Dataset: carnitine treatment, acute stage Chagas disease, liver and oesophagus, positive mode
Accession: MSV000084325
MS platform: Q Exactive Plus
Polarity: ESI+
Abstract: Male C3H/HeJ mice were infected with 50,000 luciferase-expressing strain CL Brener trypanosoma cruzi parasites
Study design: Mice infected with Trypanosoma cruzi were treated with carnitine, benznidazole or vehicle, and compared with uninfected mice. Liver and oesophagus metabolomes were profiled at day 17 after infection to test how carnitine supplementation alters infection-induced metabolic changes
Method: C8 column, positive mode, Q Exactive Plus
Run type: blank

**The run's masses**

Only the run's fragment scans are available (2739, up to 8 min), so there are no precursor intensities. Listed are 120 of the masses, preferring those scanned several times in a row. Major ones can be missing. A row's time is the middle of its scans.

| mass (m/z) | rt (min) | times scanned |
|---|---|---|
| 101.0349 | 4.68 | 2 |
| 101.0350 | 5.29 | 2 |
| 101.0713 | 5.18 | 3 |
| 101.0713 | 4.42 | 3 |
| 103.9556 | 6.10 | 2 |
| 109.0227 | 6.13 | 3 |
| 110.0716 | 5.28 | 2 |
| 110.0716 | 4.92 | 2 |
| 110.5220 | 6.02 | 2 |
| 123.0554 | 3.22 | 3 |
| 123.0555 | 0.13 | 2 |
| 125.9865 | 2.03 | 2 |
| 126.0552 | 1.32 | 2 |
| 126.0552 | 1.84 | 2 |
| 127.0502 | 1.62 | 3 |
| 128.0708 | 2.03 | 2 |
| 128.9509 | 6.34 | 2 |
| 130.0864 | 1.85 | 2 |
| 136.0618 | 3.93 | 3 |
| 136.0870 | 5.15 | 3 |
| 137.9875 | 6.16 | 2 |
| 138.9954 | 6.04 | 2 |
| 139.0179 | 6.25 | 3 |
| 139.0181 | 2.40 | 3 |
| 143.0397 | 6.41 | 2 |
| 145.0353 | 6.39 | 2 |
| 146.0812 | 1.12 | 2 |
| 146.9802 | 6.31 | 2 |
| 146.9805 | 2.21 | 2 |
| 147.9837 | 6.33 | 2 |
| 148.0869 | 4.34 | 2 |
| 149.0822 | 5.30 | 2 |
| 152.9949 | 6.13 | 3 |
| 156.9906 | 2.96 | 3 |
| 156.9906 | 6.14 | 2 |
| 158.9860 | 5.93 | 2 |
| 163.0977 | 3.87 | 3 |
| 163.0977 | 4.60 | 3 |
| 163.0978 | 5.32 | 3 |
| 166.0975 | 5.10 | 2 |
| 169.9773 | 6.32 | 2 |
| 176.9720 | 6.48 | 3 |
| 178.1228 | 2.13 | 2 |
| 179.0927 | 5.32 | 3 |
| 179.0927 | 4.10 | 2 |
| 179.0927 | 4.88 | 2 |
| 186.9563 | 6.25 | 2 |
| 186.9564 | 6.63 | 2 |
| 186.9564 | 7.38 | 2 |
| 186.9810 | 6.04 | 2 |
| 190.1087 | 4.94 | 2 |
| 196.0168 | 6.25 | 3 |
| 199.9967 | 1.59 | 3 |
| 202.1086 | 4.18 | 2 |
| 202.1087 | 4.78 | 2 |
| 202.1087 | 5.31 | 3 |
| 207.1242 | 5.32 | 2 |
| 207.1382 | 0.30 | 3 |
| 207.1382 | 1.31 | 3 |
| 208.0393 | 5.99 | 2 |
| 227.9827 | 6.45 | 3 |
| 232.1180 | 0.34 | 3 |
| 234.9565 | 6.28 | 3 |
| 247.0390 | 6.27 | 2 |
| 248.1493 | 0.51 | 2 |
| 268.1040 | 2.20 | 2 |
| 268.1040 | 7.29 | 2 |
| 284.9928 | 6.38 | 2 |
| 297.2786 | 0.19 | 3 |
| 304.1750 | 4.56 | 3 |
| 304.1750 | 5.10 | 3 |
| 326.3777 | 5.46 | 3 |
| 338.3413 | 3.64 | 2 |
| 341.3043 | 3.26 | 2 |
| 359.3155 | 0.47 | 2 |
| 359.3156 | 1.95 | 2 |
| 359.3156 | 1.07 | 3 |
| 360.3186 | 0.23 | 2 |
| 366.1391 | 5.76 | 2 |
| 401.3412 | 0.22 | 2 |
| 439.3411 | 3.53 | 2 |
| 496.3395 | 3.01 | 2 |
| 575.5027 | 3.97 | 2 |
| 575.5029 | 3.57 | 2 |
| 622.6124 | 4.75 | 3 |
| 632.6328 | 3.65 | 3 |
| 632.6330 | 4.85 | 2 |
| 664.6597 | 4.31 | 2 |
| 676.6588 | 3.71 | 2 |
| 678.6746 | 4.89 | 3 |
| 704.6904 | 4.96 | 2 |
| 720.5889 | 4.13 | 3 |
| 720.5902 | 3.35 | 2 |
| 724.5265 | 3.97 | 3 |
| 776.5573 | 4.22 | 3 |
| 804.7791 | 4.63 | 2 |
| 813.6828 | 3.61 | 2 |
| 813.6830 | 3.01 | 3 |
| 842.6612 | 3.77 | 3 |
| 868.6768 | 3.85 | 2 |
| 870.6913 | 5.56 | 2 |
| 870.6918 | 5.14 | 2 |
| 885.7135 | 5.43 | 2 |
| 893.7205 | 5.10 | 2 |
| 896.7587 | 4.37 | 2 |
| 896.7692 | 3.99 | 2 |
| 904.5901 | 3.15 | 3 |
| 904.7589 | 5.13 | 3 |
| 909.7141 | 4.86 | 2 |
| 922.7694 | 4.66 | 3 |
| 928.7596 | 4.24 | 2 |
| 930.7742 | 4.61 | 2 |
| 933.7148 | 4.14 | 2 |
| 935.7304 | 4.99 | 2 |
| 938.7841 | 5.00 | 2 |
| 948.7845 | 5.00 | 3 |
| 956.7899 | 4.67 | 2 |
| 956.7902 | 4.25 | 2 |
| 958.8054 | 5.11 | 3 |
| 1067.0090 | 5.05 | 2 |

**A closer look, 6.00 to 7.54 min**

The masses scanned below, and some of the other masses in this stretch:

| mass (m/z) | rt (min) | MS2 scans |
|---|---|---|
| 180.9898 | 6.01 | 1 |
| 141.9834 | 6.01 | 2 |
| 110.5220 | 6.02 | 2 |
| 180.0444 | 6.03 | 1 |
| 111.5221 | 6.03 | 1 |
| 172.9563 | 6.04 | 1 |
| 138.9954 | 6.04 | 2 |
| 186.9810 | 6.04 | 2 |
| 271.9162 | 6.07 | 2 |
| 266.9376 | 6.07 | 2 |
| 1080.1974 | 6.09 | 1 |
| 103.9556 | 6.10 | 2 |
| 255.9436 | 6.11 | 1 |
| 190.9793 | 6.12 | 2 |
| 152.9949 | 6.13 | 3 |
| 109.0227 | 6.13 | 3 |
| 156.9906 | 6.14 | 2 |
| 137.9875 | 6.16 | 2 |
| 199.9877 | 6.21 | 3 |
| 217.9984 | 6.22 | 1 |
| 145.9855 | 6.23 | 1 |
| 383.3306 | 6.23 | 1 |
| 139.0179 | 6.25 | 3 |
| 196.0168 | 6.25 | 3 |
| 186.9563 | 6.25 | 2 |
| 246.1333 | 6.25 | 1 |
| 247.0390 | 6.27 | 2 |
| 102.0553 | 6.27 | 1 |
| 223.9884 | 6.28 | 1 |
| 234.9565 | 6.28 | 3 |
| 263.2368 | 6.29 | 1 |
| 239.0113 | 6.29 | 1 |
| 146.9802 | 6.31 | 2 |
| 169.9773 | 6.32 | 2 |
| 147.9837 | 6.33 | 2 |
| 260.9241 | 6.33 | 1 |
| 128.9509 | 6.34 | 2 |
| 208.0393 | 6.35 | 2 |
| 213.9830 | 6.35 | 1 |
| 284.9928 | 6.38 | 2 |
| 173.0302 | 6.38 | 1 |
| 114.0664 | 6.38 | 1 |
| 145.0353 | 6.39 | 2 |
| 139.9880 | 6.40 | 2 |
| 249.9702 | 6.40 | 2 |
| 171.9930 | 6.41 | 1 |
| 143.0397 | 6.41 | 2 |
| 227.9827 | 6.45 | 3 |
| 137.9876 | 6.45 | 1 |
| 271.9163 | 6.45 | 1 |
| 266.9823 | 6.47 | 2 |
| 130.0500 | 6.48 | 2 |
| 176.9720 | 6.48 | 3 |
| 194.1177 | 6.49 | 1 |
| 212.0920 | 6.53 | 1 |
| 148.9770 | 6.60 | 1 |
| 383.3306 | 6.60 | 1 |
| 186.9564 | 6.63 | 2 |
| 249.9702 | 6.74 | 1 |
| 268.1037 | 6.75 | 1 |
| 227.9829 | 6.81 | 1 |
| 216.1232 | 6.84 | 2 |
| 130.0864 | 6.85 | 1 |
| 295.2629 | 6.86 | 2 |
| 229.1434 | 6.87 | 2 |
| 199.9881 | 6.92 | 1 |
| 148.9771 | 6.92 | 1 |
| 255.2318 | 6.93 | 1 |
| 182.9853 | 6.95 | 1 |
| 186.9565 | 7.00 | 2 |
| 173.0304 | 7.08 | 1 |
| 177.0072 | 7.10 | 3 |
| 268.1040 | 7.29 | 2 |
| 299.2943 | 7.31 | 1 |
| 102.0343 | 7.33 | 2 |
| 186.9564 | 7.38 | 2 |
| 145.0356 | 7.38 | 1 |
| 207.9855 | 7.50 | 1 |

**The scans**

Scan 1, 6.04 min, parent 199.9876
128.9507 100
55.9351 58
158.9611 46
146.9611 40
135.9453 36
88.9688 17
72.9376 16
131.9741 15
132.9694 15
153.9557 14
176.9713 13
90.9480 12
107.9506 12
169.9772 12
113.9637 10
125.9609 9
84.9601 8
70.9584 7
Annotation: Reads as inorganic or metal-containing ion. Estimated probability 0.80.

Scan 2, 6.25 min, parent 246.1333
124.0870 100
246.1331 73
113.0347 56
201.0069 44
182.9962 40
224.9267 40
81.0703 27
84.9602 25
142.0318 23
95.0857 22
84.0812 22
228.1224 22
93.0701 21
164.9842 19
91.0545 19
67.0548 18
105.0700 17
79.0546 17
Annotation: Losses from the precursor: H2O to 228.1224, C6H10O5 to 84.0812. Tentative composition C11H20NO5+. This ion alone may not settle the call.

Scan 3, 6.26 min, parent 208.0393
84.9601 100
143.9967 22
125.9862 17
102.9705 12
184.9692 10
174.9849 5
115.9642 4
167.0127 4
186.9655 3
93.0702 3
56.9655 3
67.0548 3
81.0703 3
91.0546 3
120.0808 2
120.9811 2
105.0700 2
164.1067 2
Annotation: Reads as inorganic or metal-containing ion. Estimated probability 0.80.

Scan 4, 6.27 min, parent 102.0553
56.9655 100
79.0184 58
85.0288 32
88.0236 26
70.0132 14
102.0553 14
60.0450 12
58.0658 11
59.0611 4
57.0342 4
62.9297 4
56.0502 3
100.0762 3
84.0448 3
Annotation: Losses from the precursor: NH3 to 85.0288, C2H2O to 60.0450, CO2 to 58.0658. Tentative composition C4H8NO2+. Some main peaks are unassigned, so the spectrum may be mixed.

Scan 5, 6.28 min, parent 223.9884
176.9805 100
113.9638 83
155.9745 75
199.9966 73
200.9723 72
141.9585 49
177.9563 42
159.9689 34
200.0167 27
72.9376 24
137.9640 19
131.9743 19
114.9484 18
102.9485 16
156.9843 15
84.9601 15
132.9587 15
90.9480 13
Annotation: Reads as inorganic or metal-containing ion. Estimated probability 0.80.

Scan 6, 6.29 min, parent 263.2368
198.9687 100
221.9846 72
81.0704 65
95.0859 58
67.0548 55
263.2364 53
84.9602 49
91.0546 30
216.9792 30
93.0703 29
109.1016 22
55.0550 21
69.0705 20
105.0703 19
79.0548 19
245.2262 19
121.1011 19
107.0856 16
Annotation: Losses from the precursor: H2O to 245.2262. The ion is C18H31O+. Estimated probability 1.00.

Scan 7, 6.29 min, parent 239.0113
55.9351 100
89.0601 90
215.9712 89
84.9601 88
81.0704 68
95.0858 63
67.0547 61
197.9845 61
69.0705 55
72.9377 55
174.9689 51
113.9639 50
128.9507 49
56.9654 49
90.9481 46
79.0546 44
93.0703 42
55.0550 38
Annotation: Reads as inorganic or metal-containing ion. Estimated probability 0.80.

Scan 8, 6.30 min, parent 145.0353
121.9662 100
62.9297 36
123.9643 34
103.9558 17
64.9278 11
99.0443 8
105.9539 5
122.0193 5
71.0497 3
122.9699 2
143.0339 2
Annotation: Reads as inorganic or metal-containing ion. This scan alone may not settle the call. Estimated probability 0.78.

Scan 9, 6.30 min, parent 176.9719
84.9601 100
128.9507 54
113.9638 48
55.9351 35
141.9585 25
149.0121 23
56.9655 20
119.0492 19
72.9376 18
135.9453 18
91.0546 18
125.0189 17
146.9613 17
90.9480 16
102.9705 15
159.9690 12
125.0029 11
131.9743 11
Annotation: Reads as inorganic or metal-containing ion. Estimated probability 0.80.

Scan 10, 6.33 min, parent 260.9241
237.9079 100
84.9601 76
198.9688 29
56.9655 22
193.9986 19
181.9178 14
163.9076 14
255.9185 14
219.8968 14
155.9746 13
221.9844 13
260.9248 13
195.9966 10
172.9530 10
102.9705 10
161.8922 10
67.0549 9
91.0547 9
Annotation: Reads as inorganic or metal-containing ion. Estimated probability 0.65.

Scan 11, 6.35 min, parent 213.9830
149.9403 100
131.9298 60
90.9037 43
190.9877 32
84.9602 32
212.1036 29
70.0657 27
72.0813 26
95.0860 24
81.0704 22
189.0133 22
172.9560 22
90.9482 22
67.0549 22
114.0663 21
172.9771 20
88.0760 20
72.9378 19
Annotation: Reads as inorganic or metal-containing ion. This scan alone may not settle the call. Estimated probability 0.78.

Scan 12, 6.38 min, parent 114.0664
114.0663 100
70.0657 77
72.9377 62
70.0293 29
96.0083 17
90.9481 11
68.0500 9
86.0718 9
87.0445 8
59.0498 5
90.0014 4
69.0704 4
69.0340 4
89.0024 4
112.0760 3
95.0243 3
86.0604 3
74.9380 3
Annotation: Losses from the precursor: CO to 86.0718. Tentative composition C4H8N3O+.

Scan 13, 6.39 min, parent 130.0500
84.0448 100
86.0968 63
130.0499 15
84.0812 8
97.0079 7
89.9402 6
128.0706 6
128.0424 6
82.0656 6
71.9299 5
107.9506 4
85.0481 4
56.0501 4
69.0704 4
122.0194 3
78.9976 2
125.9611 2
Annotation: Losses from the precursor: CH2O2 to 84.0448. [M+H]+ of C5H7NO3; probably Pyroglutamic acid, O=C1CCC(C(=O)O)N1 or a near isomer. Estimated probability 0.78.
Ranked candidates for C5H7NO3 [M+H]+:
- 0.42 Pyroglutamic acid, O=C1CCC(C(=O)O)N1
- 0.03 4-hydroxy-2,3-dihydro-1H-pyrrole-2-carboxylic acid, O=C(O)C1CC(O)=CN1
- 0.55 not listed

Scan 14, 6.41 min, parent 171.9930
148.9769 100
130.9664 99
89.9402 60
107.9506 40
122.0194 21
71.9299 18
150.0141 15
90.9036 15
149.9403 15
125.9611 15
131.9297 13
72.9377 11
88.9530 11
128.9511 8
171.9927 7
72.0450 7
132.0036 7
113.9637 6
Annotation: Reads as inorganic or metal-containing ion. Estimated probability 0.80.

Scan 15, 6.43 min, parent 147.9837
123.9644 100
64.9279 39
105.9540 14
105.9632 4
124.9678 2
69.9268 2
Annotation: Reads as inorganic or metal-containing ion. Estimated probability 0.80.

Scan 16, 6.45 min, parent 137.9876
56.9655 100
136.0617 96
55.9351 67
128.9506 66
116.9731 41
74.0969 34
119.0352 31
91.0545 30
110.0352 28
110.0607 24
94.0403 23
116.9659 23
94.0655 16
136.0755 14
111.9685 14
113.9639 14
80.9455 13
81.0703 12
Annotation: Reads as inorganic or metal-containing ion. Estimated probability 0.80.

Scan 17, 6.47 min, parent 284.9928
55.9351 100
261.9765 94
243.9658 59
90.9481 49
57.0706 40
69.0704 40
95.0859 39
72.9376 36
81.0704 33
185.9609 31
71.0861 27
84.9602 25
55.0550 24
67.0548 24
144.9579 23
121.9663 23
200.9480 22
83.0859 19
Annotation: Likely iron adduct ion: FeC9H11NO6+. Estimated probability 0.79.

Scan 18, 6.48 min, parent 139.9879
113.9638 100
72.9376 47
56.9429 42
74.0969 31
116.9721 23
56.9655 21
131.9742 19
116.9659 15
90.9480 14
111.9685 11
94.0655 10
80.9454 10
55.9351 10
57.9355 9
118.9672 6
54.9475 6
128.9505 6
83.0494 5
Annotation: Reads as inorganic or metal-containing ion. Estimated probability 0.80.

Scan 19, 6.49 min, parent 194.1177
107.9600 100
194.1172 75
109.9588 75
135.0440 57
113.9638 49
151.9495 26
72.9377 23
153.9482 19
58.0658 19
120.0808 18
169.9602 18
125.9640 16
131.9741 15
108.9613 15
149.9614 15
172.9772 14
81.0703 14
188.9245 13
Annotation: Losses from the precursor: C3H9N to 135.0440. Likely formula C11H15NO2 ([M+H]+, ion C11H16NO2+). Some main peaks are unassigned, so the spectrum may be mixed.

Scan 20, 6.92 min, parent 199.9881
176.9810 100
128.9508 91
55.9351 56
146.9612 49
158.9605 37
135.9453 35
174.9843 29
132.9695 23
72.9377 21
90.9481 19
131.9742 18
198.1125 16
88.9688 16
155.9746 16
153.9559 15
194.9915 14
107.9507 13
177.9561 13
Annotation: Reads as inorganic or metal-containing ion. Estimated probability 0.80.

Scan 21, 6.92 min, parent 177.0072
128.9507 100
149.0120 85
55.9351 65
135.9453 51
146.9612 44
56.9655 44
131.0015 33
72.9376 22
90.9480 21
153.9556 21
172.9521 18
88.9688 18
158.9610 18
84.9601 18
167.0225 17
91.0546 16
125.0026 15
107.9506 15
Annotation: Likely iron adduct ion: FeC2H9N4O2+. Estimated probability 0.94.

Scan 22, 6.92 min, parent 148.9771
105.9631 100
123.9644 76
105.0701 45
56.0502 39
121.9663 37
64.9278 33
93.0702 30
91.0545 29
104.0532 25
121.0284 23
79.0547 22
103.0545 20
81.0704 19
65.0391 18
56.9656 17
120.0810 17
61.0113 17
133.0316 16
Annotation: Reads as inorganic or metal-containing ion. This scan alone may not settle the call. Estimated probability 0.78.

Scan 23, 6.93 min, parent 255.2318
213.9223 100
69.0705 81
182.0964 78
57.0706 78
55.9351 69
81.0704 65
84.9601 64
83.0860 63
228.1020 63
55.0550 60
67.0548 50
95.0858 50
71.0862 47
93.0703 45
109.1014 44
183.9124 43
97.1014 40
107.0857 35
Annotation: The ion is C16H31O2+. Estimated probability 1.00.

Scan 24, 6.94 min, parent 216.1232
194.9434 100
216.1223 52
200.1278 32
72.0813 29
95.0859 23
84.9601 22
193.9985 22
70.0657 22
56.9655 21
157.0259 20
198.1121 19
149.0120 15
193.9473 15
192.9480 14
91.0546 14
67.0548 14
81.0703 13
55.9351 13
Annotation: Losses from the precursor: H2O to 198.1121, C6H10O4 to 70.0657. Tentative composition C10H18NO4+. This scan alone may not settle the call. Some main peaks are unassigned, so the spectrum may be mixed.

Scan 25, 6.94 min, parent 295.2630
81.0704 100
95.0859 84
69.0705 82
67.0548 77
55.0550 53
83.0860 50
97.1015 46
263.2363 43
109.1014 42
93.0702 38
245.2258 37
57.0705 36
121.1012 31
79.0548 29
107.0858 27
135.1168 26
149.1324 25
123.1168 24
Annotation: A weak lead: FA 18:1;O methyl ester, C19H36O3, [M+H-H2O]+. Estimated probability 0.66.

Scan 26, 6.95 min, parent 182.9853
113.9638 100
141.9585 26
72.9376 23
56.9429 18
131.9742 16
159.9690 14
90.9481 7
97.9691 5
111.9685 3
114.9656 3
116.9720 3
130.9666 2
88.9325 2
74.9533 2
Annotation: Reads as inorganic or metal-containing ion. Estimated probability 0.80.

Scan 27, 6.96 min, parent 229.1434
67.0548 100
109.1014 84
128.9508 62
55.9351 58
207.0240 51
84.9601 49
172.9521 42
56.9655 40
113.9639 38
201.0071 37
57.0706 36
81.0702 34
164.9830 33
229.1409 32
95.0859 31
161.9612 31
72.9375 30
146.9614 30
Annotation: Low-mass fragments fit 109.1014 C8H13+, 95.0859 C7H11+, 81.0702 C6H9+, 67.0548 C5H7+, 57.0706 C4H9+.

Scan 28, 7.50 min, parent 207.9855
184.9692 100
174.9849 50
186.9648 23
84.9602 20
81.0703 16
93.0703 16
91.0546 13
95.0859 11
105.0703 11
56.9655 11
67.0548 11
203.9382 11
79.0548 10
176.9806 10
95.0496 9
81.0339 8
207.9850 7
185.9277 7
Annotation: No confident match or formula.

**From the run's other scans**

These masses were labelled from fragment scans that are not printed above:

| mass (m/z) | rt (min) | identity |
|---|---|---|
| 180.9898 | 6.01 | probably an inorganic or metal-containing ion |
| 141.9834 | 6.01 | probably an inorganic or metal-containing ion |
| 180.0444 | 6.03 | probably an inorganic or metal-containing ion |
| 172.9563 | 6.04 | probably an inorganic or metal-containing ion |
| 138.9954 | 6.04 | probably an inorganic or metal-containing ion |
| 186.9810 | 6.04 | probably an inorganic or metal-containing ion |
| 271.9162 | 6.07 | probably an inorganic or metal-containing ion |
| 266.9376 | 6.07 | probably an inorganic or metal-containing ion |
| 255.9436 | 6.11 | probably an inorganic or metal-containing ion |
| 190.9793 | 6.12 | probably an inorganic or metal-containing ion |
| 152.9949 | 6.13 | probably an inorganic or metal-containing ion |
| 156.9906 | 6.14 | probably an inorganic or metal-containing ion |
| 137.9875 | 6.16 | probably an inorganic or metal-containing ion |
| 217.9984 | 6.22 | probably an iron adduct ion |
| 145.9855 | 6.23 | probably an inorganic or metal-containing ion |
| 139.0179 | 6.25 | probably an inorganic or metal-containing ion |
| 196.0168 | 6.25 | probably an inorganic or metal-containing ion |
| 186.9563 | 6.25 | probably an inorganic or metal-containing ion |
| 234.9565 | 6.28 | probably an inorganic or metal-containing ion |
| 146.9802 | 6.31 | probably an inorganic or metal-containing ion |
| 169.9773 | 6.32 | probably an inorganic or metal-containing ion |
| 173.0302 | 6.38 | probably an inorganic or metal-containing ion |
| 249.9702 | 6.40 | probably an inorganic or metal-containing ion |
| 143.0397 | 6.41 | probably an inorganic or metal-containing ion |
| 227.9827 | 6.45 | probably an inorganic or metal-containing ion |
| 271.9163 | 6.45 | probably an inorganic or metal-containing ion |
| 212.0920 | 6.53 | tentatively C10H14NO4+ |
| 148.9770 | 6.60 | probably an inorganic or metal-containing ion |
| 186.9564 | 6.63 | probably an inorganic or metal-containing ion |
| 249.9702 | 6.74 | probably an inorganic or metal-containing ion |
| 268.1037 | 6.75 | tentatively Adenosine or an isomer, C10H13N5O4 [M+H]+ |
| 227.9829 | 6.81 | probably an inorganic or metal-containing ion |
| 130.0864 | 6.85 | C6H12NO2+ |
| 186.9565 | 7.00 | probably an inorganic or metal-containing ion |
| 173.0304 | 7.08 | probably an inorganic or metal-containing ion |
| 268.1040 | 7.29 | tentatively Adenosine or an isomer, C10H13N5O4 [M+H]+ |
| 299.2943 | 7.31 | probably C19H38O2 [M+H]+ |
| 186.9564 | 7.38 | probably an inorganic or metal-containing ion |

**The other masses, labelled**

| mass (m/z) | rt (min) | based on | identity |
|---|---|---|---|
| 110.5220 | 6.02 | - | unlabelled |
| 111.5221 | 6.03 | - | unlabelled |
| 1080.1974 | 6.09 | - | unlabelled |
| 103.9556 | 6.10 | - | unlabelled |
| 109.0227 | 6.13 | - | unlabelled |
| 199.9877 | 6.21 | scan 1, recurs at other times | probably an inorganic or metal-containing ion (perhaps background, or a peak's tail) |
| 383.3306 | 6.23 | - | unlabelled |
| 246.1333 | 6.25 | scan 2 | tentatively C11H20NO5+ |
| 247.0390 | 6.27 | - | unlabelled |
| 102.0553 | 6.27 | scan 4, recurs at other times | tentatively C4H8NO2+ (the spectrum may be mixed) (perhaps background, or a peak's tail) |
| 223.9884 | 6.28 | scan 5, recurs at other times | probably an inorganic or metal-containing ion (perhaps background, or a peak's tail) |
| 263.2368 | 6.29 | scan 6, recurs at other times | C18H31O+ (perhaps background, or a peak's tail) |
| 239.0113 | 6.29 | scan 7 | probably an inorganic or metal-containing ion |
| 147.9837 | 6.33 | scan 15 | probably an inorganic or metal-containing ion |
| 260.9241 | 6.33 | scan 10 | probably an inorganic or metal-containing ion |
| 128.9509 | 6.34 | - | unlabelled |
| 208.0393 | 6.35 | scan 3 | probably an inorganic or metal-containing ion |
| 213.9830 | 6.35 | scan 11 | probably an inorganic or metal-containing ion |
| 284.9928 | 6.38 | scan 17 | probably an iron adduct ion |
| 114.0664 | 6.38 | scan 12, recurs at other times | tentatively C4H8N3O+ (perhaps background, or a peak's tail) |
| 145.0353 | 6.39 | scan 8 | probably an inorganic or metal-containing ion |
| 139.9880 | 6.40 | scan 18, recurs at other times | probably an inorganic or metal-containing ion (perhaps background, or a peak's tail) |
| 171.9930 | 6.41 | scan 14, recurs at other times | probably an inorganic or metal-containing ion (perhaps background, or a peak's tail) |
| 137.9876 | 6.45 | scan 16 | probably an inorganic or metal-containing ion |
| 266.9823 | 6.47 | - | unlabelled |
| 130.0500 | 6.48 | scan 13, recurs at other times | likely Pyroglutamic acid or an isomer, C5H7NO3 [M+H]+ (perhaps background, or a peak's tail) |
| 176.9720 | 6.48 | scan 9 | probably an inorganic or metal-containing ion |
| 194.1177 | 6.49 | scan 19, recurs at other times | probably C11H15NO2 [M+H]+ (the spectrum may be mixed) (perhaps background, or a peak's tail) |
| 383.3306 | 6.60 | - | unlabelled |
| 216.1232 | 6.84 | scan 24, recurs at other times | tentatively C10H18NO4+ (the spectrum may be mixed) (perhaps background, or a peak's tail) |
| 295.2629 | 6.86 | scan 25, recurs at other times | tentatively FA 18:1;O methyl ester, C19H36O3 [M+H-H2O]+ (perhaps background, or a peak's tail) |
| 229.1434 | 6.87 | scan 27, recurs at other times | unlabelled (perhaps background, or a peak's tail) |
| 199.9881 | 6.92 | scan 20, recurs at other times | probably an inorganic or metal-containing ion (perhaps background, or a peak's tail) |
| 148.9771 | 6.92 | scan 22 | probably an inorganic or metal-containing ion |
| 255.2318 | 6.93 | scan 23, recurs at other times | C16H31O2+ (perhaps background, or a peak's tail) |
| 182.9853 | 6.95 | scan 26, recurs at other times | probably an inorganic or metal-containing ion (perhaps background, or a peak's tail) |
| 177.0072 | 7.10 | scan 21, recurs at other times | probably an iron adduct ion (perhaps background, or a peak's tail) |
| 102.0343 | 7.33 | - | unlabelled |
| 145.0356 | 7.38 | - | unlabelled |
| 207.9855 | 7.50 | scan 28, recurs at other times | unlabelled (perhaps background, or a peak's tail) |